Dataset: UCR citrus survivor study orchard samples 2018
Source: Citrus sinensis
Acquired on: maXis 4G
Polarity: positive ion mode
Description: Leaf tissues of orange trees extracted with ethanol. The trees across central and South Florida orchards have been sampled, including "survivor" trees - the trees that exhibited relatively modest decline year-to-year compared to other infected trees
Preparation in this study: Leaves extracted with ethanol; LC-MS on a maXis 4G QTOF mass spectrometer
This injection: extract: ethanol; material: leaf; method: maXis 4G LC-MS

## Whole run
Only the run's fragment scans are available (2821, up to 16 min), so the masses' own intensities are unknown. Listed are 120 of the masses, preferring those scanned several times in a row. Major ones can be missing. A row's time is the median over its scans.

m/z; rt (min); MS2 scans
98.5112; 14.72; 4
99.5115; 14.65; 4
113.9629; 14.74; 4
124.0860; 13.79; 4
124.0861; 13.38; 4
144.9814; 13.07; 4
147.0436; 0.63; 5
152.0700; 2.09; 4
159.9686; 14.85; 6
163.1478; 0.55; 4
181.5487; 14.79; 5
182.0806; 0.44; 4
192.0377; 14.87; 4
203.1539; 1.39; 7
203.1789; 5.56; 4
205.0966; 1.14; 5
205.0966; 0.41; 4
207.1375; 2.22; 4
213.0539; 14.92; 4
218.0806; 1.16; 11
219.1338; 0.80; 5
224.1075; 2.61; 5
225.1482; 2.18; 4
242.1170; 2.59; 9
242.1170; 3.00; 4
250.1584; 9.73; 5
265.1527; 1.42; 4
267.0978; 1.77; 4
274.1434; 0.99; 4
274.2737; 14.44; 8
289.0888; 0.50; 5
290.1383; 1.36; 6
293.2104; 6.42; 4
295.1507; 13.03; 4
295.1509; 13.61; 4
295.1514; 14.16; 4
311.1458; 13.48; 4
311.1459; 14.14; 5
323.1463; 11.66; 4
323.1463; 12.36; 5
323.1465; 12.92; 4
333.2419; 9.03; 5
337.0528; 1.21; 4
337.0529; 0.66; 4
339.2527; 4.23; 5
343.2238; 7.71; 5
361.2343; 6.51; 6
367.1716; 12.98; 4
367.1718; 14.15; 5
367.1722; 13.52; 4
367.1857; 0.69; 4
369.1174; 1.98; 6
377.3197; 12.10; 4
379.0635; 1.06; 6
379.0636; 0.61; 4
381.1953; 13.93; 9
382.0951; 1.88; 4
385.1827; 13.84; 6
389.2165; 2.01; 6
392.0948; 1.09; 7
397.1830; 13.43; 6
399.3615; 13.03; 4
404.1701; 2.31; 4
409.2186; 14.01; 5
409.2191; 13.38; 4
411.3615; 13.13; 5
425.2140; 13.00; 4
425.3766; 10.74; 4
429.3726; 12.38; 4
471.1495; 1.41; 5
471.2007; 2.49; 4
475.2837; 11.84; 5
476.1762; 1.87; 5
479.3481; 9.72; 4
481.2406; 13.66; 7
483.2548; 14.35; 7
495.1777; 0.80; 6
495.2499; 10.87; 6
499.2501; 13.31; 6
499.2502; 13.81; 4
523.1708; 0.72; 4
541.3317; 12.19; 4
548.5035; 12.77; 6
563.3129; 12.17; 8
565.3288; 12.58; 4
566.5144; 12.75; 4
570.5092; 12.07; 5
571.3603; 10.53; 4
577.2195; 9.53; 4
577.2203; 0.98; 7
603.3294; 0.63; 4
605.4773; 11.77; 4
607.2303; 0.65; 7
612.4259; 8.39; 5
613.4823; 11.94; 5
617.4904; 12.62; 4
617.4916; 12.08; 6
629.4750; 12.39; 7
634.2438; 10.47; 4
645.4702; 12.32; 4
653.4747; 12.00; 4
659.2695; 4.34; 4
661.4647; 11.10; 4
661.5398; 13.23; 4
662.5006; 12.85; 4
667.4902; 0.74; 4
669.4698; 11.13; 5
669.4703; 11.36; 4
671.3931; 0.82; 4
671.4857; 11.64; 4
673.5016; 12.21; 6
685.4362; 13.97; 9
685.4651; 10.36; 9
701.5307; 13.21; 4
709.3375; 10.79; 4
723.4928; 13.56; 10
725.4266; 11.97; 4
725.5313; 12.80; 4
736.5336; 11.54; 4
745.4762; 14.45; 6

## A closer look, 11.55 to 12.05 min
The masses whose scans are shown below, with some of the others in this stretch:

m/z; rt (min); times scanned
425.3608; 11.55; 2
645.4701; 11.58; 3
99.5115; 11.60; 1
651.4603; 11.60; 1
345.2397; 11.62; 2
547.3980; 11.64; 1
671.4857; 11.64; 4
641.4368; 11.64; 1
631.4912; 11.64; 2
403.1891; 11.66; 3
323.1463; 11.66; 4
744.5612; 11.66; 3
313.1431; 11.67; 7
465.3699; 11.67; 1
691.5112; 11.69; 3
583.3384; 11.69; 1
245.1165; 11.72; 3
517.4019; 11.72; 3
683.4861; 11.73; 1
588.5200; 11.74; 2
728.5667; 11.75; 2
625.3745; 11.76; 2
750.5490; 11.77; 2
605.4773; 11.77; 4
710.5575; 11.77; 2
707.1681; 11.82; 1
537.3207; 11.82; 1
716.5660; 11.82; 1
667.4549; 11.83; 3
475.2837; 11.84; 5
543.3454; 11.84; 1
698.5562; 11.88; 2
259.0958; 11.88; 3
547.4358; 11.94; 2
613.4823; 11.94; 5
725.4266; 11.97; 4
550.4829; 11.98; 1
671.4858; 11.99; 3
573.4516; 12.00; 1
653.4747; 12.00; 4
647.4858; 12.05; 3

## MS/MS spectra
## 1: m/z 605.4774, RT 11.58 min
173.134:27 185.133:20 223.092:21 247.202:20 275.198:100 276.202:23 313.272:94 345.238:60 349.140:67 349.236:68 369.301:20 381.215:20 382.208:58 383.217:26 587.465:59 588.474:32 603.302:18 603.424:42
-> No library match. No confident formula. Precursor loses H2O to 587.465.

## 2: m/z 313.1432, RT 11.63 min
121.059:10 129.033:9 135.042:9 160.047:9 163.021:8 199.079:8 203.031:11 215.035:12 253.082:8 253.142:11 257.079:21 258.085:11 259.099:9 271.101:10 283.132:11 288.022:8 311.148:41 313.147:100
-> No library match. No confident formula. Precursor loses CH2O to 283.132, C4H8 to 257.079.

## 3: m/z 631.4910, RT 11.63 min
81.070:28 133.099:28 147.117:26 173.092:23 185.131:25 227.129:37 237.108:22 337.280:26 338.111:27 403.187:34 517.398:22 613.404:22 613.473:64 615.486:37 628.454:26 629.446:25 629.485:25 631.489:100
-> Best ion formula, uncertain: C39H67O6+. A better scan would help confirm this. Much of the strong signal is not assigned to this ion.

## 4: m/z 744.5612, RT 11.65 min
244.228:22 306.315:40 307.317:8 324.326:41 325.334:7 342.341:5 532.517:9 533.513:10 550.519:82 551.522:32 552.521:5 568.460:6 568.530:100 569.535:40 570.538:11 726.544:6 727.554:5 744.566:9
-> Likely formula C41H77NO10 ([M+H]+, ion C41H78NO10+). Estimated probability 0.88.
Peak formulas, by exact mass:
m/z 306.315 C21H40N+
m/z 324.326 C21H42NO+
m/z 550.519 C35H68NO3+
m/z 568.530 C35H70NO4+
m/z 744.566 precursor

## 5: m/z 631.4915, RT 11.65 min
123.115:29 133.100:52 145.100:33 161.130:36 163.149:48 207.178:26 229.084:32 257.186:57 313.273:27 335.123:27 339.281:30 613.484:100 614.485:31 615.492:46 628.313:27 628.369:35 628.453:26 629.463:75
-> Best ion formula, uncertain: C39H67O6+.

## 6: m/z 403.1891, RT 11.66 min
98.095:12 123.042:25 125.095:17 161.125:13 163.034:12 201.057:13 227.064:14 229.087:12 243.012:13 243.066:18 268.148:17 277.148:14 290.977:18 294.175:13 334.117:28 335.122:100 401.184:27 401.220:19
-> Best ion formula, uncertain: C24H28NaO4+. This ion alone may not settle the call.

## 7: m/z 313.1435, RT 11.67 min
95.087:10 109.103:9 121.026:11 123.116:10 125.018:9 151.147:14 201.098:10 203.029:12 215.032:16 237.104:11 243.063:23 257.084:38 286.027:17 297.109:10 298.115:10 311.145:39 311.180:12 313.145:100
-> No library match. No confident formula. Low-mass fragments fit 123.116 C9H15+.

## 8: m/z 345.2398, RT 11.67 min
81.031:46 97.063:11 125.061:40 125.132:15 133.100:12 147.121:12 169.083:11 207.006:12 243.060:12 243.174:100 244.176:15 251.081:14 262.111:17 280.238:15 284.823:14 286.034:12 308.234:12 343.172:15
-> Best ion formula, uncertain: C20H34NaO3+. A better scan would help confirm this. Estimated probability 0.77.
Peak formulas, by exact mass:
m/z 81.031 C3H6NaO+
m/z 97.063 C4H10NaO+
m/z 125.132 C9H17+
m/z 133.100 C10H13+
m/z 169.083 C7H14NaO3+
m/z 243.174 C17H23O+
m/z 308.234 C19H32O3+•

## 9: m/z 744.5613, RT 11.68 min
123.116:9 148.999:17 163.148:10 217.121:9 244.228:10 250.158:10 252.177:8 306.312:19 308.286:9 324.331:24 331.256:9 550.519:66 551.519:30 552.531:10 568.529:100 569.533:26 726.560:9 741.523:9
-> Likely formula C41H77NO10 ([M+H]+, ion C41H78NO10+). Estimated probability 0.83.
Peak formulas, by exact mass:
m/z 123.116 C9H15+
m/z 163.148 C12H19+
m/z 217.121 C14H17O2+
m/z 250.158 C18H20N+
m/z 550.519 C35H68NO3+
m/z 552.531 C35H70NO3+
m/z 568.529 C35H70NO4+

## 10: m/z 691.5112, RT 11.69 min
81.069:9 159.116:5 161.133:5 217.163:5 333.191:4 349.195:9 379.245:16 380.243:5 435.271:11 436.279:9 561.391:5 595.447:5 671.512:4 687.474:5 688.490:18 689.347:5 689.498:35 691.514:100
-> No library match. No confident formula. Low-mass fragments fit 159.116 C12H15+.

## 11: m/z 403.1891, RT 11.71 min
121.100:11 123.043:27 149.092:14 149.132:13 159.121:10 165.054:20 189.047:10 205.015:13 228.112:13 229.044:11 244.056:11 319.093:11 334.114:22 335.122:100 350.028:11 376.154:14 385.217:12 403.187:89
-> Best ion formula, uncertain: C24H28NaO4+. This ion alone may not settle the call. Estimated probability 0.51.
Peak formulas, by exact mass:
m/z 121.100 C9H13+
m/z 123.043 C7H7O2+
m/z 149.092 C8H14NaO+
m/z 149.132 C11H17+
m/z 165.054 C9H9O3+
m/z 228.112 C13H17NaO2+•
m/z 319.093 C18H16NaO4+
m/z 335.122 C19H20NaO4+
m/z 403.187 precursor

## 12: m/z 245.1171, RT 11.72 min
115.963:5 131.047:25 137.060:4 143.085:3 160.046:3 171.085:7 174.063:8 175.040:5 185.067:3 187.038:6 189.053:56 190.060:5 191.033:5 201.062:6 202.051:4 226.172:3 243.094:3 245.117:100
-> Tentatively Osthole, COc1ccc2ccc(=O)oc2c1CC=C(C)C (C15H16O3, [M+H]+). Estimated probability 0.58.
Possible structures for C15H16O3 [M+H]+ (probability):
Osthole, COc1ccc2ccc(=O)oc2c1CC=C(C)C (58%)
7-methoxy-8-pent-2-enylchromen-2-one, CCC=CCc1c(OC)ccc2ccc(=O)oc12 (5%)
other (37%)
Peak formulas, by exact mass:
m/z 137.060 C8H9O2+
m/z 143.085 C11H11+
m/z 187.038 C11H7O3+
m/z 189.053 C11H9O3+

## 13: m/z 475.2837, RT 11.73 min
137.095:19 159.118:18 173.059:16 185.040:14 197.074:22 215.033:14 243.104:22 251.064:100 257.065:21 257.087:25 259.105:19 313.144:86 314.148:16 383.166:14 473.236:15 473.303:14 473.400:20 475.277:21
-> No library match. No confident formula.

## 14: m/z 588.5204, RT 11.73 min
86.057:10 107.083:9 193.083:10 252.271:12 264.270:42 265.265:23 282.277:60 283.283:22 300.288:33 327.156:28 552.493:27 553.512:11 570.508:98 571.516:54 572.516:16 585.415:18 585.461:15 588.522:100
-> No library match. Tentative formulas, best first: C34H70NO6+, score 0.65. If right, neutral C34H69NO6, [M+H]+. Assuming C34H70NO6+: fragments: 570.508 C34H68NO5+, 300.288 C18H38NO2+, 282.277 C18H36NO+. Precursor loses H2O to 570.508.

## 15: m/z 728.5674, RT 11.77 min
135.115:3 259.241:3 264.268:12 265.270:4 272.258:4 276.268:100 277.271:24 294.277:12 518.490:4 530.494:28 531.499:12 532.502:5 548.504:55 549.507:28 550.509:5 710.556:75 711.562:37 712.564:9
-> [M+H]+ of HexCer 35:2;O3, C41H77NO9. Estimated probability 0.97.
Peak formulas, by exact mass:
m/z 264.268 C18H34N+
m/z 276.268 C19H34N+
m/z 294.277 C19H36NO+
m/z 518.490 C34H64NO2+
m/z 710.556 C41H76NO8+

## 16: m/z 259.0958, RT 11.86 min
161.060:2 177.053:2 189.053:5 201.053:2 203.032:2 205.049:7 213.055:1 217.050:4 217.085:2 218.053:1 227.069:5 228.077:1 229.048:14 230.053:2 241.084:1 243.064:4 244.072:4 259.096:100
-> Likely formula C15H14O4 ([M+H]+, ion C15H15O4+). Estimated probability 0.91. Likely class: Coumarins and derivatives.
Possible structures for C15H14O4 [M+H]+ (probability):
Xanthoxyletin, COc1c2c(cc3oc(=O)ccc13)OC(C)(C)C=C2 (24%)
5-Methoxyseselin, COc1cc2c(c3oc(=O)ccc13)C=CC(C)(C)O2 (7%)
other (69%)
Peak formulas, by exact mass:
m/z 161.060 C10H9O2+
m/z 177.053 C10H9O3+
m/z 189.053 C11H9O3+
m/z 201.053 C12H9O3+
m/z 205.049 C11H9O4+
m/z 217.085 C13H13O3+
m/z 227.069 C14H11O3+
m/z 228.077 C14H12O3+•
m/z 229.048 C13H9O4+
m/z 241.084 C15H13O3+
m/z 243.064 C14H11O4+
m/z 244.072 C14H12O4+•
m/z 259.096 precursor

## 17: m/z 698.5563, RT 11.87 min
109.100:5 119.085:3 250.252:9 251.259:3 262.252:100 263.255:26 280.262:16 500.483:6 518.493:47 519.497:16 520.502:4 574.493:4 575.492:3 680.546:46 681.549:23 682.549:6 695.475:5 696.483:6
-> Likely formula C40H75NO8 ([M+H]+, ion C40H76NO8+). Estimated probability 0.96.
Peak formulas, by exact mass:
m/z 109.100 C8H13+
m/z 250.252 C17H32N+
m/z 262.252 C18H32N+
m/z 280.262 C18H34NO+
m/z 518.493 C34H64NO2+
m/z 680.546 C40H74NO7+

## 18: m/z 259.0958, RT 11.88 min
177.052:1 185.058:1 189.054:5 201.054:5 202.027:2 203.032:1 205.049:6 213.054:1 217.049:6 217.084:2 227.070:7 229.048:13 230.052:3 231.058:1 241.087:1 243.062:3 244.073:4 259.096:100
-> Likely formula C15H14O4 ([M+H]+, ion C15H15O4+). Estimated probability 0.91. Likely class: Coumarins and derivatives.
Possible structures for C15H14O4 [M+H]+ (probability):
Xanthoxyletin, COc1c2c(cc3oc(=O)ccc13)OC(C)(C)C=C2 (24%)
5-Methoxyseselin, COc1cc2c(c3oc(=O)ccc13)C=CC(C)(C)O2 (7%)
other (69%)
Peak formulas, by exact mass:
m/z 185.058 C12H9O2+
m/z 189.054 C11H9O3+
m/z 201.054 C12H9O3+
m/z 205.049 C11H9O4+
m/z 213.054 C13H9O3+
m/z 217.049 C12H9O4+
m/z 217.084 C13H13O3+
m/z 227.070 C14H11O3+
m/z 229.048 C13H9O4+
m/z 244.073 C14H12O4+•
m/z 259.096 precursor

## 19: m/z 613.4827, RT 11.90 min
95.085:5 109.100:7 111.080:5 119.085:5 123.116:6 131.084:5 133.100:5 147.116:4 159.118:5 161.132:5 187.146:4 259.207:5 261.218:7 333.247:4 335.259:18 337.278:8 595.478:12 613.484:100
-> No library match. No confident formula. Low-mass fragments fit 161.132 C12H17+, 147.116 C11H15+, 133.100 C10H13+, 131.084 C10H11+, 123.116 C9H15+, 119.085 C9H11+, 111.080 C7H11O+, 95.085 C7H11+.

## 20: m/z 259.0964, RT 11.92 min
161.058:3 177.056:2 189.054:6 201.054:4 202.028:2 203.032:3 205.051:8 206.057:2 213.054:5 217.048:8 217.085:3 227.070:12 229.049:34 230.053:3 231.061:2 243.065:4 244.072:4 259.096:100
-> Likely formula C15H14O4 ([M+H]+, ion C15H15O4+). Estimated probability 0.90.
Possible structures for C15H14O4 [M+H]+ (probability):
Xanthoxyletin, COc1c2c(cc3oc(=O)ccc13)OC(C)(C)C=C2 (24%)
5-Methoxyseselin, COc1cc2c(c3oc(=O)ccc13)C=CC(C)(C)O2 (7%)
other (69%)
Peak formulas, by exact mass:
m/z 161.058 C10H9O2+
m/z 189.054 C11H9O3+
m/z 201.054 C12H9O3+
m/z 213.054 C13H9O3+
m/z 217.048 C12H9O4+
m/z 217.085 C13H13O3+
m/z 227.070 C14H11O3+
m/z 229.049 C13H9O4+
m/z 244.072 C14H12O4+•
m/z 259.096 precursor

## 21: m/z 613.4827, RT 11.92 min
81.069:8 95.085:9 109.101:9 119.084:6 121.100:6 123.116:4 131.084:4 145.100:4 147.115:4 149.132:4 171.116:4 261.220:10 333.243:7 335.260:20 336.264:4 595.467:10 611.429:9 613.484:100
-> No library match. No confident formula. Low-mass fragments fit 171.116 C13H15+, 149.132 C11H17+, 147.115 C11H15+, 123.116 C9H15+, 121.100 C9H13+, 109.101 C8H13+, 95.085 C7H11+, 81.069 C6H9+.

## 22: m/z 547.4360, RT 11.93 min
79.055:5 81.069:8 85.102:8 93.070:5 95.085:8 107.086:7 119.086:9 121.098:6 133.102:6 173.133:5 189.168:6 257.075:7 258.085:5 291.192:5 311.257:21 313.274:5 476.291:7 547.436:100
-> Best ion formula, uncertain: C34H59O5+. A better scan would help confirm this.

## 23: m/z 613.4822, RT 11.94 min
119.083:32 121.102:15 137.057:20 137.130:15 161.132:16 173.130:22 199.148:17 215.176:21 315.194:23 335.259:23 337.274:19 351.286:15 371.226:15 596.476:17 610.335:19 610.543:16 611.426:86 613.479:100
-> Best ion formula, uncertain: C39H65O5+. Much of the strong signal is not assigned to this ion.

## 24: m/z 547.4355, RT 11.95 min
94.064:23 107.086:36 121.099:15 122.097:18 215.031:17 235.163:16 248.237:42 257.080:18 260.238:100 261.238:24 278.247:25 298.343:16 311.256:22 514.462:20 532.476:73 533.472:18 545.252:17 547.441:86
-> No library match. No confident formula. Low-mass fragments fit 94.064 C6H8N+.

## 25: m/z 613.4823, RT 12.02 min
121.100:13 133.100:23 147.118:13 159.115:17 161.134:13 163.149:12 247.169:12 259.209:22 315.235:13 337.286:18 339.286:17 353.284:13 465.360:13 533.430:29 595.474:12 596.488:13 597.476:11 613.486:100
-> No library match. No confident formula. Low-mass fragments fit 133.100 C10H13+, 121.100 C9H13+.

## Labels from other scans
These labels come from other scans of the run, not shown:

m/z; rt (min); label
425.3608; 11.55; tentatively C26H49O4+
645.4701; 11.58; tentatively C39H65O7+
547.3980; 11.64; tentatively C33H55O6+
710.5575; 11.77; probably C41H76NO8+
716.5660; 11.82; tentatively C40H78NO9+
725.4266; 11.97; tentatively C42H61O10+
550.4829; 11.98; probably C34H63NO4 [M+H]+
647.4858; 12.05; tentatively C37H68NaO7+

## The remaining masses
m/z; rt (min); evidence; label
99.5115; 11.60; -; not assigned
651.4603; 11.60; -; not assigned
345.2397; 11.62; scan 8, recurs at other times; tentatively C20H34NaO3+ (perhaps background, or a peak's tail)
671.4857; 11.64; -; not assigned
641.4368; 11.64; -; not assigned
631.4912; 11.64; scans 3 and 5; tentatively C39H67O6+ (the spectrum may be mixed)
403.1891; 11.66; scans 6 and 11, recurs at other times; tentatively C24H28NaO4+ (perhaps background, or a peak's tail)
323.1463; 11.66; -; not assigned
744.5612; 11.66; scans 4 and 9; probably C41H77NO10 [M+H]+
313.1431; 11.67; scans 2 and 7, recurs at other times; not assigned (perhaps background, or a peak's tail)
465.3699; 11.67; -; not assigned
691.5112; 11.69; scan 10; not assigned
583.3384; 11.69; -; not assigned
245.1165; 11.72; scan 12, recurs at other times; tentatively Osthole, C15H16O3 [M+H]+ (perhaps background, or a peak's tail)
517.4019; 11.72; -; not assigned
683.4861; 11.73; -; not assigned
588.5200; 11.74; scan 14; not assigned
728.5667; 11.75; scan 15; HexCer 35:2;O3, C41H77NO9 [M+H]+
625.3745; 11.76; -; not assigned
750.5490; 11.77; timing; probably [M+Na]+ of the molecule that gives 728.5667 (HexCer 35:2;O3)
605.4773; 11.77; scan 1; not assigned
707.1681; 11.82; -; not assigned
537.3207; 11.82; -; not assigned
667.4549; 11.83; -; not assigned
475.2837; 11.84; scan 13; not assigned
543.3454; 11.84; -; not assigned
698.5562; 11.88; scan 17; probably C40H75NO8 [M+H]+
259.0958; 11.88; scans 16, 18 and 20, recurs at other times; probably C15H14O4 [M+H]+ (perhaps background, or a peak's tail)
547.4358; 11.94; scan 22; tentatively C34H59O5+
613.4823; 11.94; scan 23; tentatively C39H65O5+ (the spectrum may be mixed)
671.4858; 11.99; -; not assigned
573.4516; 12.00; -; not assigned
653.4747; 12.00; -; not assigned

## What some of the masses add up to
- At 11.75 min, 2 masses probably come from one molecule, HexCer 35:2;O3 (C41H77NO9): 728.5667 [M+H]+ and 750.5490 [M+Na]+.